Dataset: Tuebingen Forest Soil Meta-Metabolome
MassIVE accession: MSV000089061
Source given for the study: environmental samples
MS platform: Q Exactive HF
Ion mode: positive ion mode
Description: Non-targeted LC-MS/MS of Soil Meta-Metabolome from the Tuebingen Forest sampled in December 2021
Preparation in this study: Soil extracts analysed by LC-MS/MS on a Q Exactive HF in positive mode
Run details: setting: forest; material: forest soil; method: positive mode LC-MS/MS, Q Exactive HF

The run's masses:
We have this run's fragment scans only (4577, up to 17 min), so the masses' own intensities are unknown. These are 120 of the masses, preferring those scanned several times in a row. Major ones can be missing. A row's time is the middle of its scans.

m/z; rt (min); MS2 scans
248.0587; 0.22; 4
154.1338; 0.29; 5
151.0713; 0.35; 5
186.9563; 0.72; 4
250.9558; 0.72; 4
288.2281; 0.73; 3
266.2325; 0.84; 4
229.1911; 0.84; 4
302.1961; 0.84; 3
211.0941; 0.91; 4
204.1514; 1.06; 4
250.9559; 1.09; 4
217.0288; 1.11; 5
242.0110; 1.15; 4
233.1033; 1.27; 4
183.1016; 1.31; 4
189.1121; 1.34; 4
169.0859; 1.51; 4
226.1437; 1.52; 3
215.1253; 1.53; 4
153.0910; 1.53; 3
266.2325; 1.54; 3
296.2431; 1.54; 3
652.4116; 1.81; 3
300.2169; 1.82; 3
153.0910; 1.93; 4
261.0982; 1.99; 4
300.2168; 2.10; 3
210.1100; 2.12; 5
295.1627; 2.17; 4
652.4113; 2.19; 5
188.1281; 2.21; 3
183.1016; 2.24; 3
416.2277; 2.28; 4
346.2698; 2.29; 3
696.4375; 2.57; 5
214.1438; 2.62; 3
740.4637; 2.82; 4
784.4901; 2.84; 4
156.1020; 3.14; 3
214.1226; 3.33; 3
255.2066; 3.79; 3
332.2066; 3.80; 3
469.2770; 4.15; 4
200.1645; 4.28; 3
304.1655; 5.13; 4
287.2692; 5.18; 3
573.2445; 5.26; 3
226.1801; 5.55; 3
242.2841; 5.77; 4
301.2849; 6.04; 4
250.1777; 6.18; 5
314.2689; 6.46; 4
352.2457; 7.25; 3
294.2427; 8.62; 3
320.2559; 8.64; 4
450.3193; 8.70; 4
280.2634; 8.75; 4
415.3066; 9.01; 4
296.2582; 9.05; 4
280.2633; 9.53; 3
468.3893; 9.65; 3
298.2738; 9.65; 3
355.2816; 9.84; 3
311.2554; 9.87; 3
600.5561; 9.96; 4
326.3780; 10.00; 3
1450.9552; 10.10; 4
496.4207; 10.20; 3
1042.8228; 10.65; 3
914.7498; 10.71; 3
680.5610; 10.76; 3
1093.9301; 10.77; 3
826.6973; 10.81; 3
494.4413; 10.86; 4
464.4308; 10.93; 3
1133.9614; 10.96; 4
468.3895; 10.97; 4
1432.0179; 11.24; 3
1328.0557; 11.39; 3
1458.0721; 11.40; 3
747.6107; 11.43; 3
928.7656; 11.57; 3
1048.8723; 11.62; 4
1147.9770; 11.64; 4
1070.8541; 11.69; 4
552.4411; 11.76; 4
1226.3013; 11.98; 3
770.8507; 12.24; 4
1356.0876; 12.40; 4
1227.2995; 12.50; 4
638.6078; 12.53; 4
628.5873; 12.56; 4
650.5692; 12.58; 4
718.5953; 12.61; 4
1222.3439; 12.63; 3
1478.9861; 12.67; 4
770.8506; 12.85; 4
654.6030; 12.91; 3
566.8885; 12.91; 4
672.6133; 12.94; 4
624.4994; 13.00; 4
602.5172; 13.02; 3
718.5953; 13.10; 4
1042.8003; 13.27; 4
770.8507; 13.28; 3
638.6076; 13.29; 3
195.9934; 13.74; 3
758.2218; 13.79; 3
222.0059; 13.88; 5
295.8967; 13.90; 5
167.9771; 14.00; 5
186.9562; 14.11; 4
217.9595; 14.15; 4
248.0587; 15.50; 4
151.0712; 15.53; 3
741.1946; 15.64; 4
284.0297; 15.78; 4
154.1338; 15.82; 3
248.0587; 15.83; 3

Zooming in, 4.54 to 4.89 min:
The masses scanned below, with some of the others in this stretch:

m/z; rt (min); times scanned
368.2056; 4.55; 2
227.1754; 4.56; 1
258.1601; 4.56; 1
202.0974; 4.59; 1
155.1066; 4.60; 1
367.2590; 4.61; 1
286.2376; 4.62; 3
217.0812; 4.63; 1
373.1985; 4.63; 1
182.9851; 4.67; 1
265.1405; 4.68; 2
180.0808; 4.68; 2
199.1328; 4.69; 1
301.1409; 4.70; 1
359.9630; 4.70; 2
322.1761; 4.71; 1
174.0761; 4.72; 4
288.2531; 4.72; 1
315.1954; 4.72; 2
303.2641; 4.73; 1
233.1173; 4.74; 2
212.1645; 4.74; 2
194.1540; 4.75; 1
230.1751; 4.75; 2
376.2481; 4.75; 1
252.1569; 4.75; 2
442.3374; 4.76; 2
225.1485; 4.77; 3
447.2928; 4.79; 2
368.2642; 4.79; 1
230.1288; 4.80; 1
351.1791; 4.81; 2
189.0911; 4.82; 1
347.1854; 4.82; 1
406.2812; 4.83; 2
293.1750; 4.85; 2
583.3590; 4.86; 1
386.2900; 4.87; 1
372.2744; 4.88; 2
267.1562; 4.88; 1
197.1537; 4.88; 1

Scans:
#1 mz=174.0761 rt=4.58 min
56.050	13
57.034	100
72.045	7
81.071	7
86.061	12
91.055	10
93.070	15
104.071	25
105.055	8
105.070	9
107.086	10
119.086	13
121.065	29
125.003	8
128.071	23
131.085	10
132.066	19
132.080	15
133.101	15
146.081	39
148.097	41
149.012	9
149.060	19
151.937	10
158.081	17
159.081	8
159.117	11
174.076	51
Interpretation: Ion formula C7H12NO4+; adduct and structure open. Estimated probability 0.98.
Peak formulas, by exact mass:
56.050: C3H6N+
57.034: C3H5O+
72.045: C3H6NO+
81.071: C6H9+
86.061: C4H8NO+
104.071: C4H10NO2+
105.055: C4H9O3+
128.071: C6H10NO2+
132.066: C5H10NO3+
146.081: C6H12NO3+
174.076: C7H12NO4+ precursor

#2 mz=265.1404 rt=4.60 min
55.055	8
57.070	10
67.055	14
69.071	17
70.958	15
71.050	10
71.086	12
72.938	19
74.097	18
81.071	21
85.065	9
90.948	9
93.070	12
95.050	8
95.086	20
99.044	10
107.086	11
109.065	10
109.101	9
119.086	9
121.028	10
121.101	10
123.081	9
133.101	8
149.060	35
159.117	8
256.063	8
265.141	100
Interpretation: Low-mass fragments fit 123.081 C8H11O+, 121.101 C9H13+, 109.101 C8H13+, 109.065 C7H9O+, 107.086 C8H11+, 99.044 C5H7O2+, 95.086 C7H11+, 95.050 C6H7O+, 93.070 C7H9+, 85.065 C5H9O+, 81.071 C6H9+, 74.097 C4H12N+, 71.086 C5H11+, 71.050 C4H7O+, 69.071 C5H9+, 67.055 C5H7+, 57.070 C4H9+. No confident formula. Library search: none.

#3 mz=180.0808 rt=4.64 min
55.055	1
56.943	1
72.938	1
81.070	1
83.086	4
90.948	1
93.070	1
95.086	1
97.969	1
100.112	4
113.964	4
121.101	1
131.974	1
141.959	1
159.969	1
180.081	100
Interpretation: Low-mass fragments fit 100.112 C6H14N+, 83.086 C6H11+. No confident formula. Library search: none.

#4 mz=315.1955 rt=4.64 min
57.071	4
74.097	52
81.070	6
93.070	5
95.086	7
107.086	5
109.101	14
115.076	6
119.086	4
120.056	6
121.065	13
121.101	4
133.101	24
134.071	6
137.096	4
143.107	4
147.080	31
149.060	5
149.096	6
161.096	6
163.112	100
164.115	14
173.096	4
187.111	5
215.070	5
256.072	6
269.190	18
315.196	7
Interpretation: Ion formula C20H27O3+; adduct and structure open. Estimated probability 1.00.
Peak formulas, by exact mass:
57.071: C4H9+
81.070: C6H9+
93.070: C7H9+
95.086: C7H11+
107.086: C8H11+
109.101: C8H13+
115.076: C6H11O2+
119.086: C9H11+
121.065: C8H9O+
121.101: C9H13+
133.101: C10H13+
137.096: C9H13O+
143.107: C8H15O2+
147.080: C10H11O+
149.060: C9H9O2+
149.096: C10H13O+
161.096: C11H13O+
163.112: C11H15O+
215.070: C13H11O3+
269.190: C19H25O+
315.196: C20H27O3+ precursor

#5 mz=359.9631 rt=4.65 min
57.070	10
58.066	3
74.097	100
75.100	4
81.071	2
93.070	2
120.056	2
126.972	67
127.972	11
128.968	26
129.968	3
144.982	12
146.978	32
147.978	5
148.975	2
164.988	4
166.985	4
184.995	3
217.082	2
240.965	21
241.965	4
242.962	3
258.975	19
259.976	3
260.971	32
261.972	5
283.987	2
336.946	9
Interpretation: Likely inorganic or metal-containing ion. Estimated probability 0.80.

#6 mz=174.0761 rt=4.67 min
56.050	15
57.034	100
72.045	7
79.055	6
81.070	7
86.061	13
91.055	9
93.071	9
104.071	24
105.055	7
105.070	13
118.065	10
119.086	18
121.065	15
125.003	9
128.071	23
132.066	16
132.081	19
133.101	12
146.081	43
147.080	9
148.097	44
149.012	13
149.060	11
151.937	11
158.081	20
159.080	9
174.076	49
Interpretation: Ion formula C7H12NO4+; adduct and structure open. Estimated probability 0.98.
Peak formulas, by exact mass:
56.050: C3H6N+
57.034: C3H5O+
72.045: C3H6NO+
79.055: C6H7+
81.070: C6H9+
86.061: C4H8NO+
104.071: C4H10NO2+
105.055: C4H9O3+
128.071: C6H10NO2+
132.066: C5H10NO3+
146.081: C6H12NO3+
174.076: C7H12NO4+ precursor

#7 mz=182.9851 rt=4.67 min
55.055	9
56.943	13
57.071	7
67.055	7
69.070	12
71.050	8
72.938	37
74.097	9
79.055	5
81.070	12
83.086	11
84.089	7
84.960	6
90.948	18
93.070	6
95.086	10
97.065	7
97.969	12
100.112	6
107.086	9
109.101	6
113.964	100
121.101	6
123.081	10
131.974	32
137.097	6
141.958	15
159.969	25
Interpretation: Likely inorganic or metal-containing ion. A better scan would help confirm this. Estimated probability 0.78.

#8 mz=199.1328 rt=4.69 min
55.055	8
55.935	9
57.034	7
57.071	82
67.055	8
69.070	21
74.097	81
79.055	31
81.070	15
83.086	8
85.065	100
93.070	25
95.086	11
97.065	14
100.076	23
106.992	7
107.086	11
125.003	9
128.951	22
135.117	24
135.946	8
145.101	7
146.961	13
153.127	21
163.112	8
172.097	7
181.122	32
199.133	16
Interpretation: Ion formula C11H19O3+; adduct and structure open. This ion alone may not settle the call. Estimated probability 0.96.
Peak formulas, by exact mass:
55.055: C4H7+
57.034: C3H5O+
57.071: C4H9+
67.055: C5H7+
69.070: C5H9+
79.055: C6H7+
81.070: C6H9+
83.086: C6H11+
85.065: C5H9O+
93.070: C7H9+
95.086: C7H11+
97.065: C6H9O+
107.086: C8H11+
135.117: C10H15+
145.101: C11H13+
153.127: C10H17O+
163.112: C11H15O+
181.122: C11H17O2+
199.133: C11H19O3+ precursor

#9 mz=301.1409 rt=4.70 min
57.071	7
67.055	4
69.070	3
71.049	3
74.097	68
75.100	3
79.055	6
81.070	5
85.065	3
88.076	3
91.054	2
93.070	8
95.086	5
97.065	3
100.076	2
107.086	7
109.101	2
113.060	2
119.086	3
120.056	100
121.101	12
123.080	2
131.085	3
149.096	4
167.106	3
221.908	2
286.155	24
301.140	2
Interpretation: C16H22NaO4+; most likely C16H22O4 as [M+Na]+. No structure assigned. This ion alone may not settle the call. Estimated probability 0.76.
Peak formulas, by exact mass:
57.071: C4H9+
79.055: C6H7+
81.070: C6H9+
93.070: C7H9+
95.086: C7H11+
107.086: C8H11+
121.101: C9H13+
149.096: C10H13O+
301.140: C16H22NaO4+ precursor

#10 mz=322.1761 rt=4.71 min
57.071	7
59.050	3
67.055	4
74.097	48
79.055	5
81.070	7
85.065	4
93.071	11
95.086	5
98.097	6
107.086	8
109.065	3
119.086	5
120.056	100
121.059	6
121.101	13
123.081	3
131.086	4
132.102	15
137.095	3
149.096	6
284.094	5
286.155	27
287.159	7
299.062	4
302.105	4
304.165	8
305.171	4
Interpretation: Tentative composition C16H24N3O4+. Estimated probability 0.75.
Peak formulas, by exact mass:
57.071: C4H9+
74.097: C4H12N+
79.055: C6H7+
81.070: C6H9+
93.071: C7H9+
95.086: C7H11+
98.097: C6H12N+
107.086: C8H11+
119.086: C9H11+
120.056: C6H6N3+
121.101: C9H13+
132.102: C6H14NO2+
149.096: C10H13O+

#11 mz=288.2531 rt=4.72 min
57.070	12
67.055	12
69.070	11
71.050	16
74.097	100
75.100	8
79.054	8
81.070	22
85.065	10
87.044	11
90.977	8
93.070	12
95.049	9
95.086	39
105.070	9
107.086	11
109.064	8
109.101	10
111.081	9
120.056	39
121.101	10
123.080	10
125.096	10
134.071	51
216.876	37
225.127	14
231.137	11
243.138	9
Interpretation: Tentative composition C16H34NO3+. Estimated probability 0.57.
Peak formulas, by exact mass:
57.070: C4H9+
67.055: C5H7+
69.070: C5H9+
71.050: C4H7O+
74.097: C4H12N+
79.054: C6H7+
81.070: C6H9+
85.065: C5H9O+
87.044: C4H7O2+
93.070: C7H9+
95.049: C6H7O+
95.086: C7H11+
105.070: C8H9+
107.086: C8H11+
109.064: C7H9O+
109.101: C8H13+
111.081: C7H11O+
121.101: C9H13+
123.080: C8H11O+
125.096: C8H13O+

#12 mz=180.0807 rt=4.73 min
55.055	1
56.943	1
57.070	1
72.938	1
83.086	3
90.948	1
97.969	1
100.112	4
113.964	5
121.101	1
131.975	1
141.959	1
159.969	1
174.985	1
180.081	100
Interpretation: Low-mass fragments fit 100.112 C6H14N+, 83.086 C6H11+, 57.070 C4H9+. No confident formula. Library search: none.

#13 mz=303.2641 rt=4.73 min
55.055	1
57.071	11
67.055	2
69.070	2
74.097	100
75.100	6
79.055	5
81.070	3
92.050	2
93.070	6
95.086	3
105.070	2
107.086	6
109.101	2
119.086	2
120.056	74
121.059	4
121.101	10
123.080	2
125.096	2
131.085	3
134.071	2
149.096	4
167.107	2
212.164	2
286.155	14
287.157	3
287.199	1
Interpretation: Ion formula C16H35N2O3+; adduct and structure open. This ion alone may not settle the call. Estimated probability 0.93.
Peak formulas, by exact mass:
57.071: C4H9+
74.097: C4H12N+
79.055: C6H7+
93.070: C7H9+
107.086: C8H11+
121.101: C9H13+

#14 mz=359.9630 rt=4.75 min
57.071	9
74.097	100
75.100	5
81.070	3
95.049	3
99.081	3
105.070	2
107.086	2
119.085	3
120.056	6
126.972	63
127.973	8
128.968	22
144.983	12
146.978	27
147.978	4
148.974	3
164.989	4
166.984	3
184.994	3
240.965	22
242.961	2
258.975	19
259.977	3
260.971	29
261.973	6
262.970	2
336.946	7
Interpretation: Likely inorganic or metal-containing ion. Estimated probability 0.80.

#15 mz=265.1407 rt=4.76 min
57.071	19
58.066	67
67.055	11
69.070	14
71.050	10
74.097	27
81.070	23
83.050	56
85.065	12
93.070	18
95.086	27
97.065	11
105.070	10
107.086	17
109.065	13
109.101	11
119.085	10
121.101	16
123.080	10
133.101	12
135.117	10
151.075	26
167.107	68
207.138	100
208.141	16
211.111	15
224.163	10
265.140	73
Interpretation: Mass differences fit 3 H2O to 211.111. Low-mass fragments fit 135.117 C10H15+, 121.101 C9H13+, 109.101 C8H13+, 109.065 C7H9O+, 107.086 C8H11+, 97.065 C6H9O+, 95.086 C7H11+, 93.070 C7H9+, 85.065 C5H9O+, 83.050 C5H7O+, 81.070 C6H9+, 74.097 C4H12N+, 71.050 C4H7O+, 69.070 C5H9+, 67.055 C5H7+, 58.066 C3H8N+. No confident formula. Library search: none.

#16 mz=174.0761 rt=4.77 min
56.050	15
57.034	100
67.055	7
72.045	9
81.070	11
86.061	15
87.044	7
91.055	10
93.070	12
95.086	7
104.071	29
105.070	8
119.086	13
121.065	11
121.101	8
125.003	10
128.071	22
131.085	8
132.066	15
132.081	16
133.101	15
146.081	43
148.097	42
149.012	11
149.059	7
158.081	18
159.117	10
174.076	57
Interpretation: Ion formula C7H12NO4+; adduct and structure open. Estimated probability 0.98.
Peak formulas, by exact mass:
56.050: C3H6N+
57.034: C3H5O+
67.055: C5H7+
72.045: C3H6NO+
81.070: C6H9+
86.061: C4H8NO+
87.044: C4H7O2+
104.071: C4H10NO2+
128.071: C6H10NO2+
132.066: C5H10NO3+
146.081: C6H12NO3+
174.076: C7H12NO4+ precursor

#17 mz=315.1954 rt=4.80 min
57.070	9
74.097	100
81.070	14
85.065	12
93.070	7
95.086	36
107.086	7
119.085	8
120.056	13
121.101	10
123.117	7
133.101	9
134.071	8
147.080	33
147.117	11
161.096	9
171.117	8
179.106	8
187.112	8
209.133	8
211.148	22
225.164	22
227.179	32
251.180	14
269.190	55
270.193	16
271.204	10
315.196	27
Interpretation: Ion formula C20H27O3+; adduct and structure open.

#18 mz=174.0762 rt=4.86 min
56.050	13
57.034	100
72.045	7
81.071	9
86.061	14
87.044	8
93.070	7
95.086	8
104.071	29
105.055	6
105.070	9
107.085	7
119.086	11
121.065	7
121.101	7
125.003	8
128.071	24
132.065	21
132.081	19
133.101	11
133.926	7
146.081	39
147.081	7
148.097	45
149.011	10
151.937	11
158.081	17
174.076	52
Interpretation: Ion formula C7H12NO4+; adduct and structure open. Estimated probability 0.98.
Peak formulas, by exact mass:
56.050: C3H6N+
57.034: C3H5O+
72.045: C3H6NO+
81.071: C6H9+
86.061: C4H8NO+
87.044: C4H7O2+
104.071: C4H10NO2+
105.055: C4H9O3+
128.071: C6H10NO2+
132.065: C5H10NO3+
146.081: C6H12NO3+
174.076: C7H12NO4+ precursor

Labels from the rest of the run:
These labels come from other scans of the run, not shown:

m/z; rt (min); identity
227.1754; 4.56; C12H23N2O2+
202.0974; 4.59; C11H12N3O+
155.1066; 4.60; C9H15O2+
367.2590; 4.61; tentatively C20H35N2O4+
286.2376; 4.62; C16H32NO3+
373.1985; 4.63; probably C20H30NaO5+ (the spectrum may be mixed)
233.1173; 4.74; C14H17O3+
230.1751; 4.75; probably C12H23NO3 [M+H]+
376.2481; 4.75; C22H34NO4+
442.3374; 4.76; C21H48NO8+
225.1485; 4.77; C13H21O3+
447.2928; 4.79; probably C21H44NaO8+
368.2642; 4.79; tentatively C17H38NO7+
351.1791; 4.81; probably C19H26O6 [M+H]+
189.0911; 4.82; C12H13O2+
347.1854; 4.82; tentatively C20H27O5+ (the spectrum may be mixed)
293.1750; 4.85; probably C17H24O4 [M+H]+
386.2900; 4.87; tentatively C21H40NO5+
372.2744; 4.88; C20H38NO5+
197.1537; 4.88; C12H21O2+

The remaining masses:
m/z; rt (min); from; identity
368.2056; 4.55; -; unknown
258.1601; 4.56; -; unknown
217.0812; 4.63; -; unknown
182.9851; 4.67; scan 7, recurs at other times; probably an inorganic or metal-containing ion (perhaps background, or a peak's tail)
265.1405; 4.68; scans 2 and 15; unknown
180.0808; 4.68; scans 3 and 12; unknown
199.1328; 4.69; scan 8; probably C11H19O3+
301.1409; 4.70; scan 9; probably C16H22O4 [M+Na]+
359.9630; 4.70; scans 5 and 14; probably an inorganic or metal-containing ion
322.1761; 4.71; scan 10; tentatively C16H24N3O4+
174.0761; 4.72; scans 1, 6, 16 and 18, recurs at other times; C7H12NO4+ (perhaps background, or a peak's tail)
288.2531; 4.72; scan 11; tentatively C16H34NO3+
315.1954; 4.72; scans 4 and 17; C20H27O3+
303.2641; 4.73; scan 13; probably C16H35N2O3+
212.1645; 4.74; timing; probably [M+H-H2O]+ of the molecule that gives 230.1751 (C12H23NO3)
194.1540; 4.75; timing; probably [M+H-2H2O]+ of the molecule that gives 230.1751 (C12H23NO3)
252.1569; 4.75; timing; probably [M+Na]+ of the molecule that gives 230.1751 (C12H23NO3)
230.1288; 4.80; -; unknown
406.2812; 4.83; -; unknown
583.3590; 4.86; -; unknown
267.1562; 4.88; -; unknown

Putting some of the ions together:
- At 4.75 min, 4 masses probably come from one molecule, C12H23NO3: 230.1751 [M+H]+, 252.1569 [M+Na]+, 212.1645 [M+H-H2O]+ and 194.1540 [M+H-2H2O]+.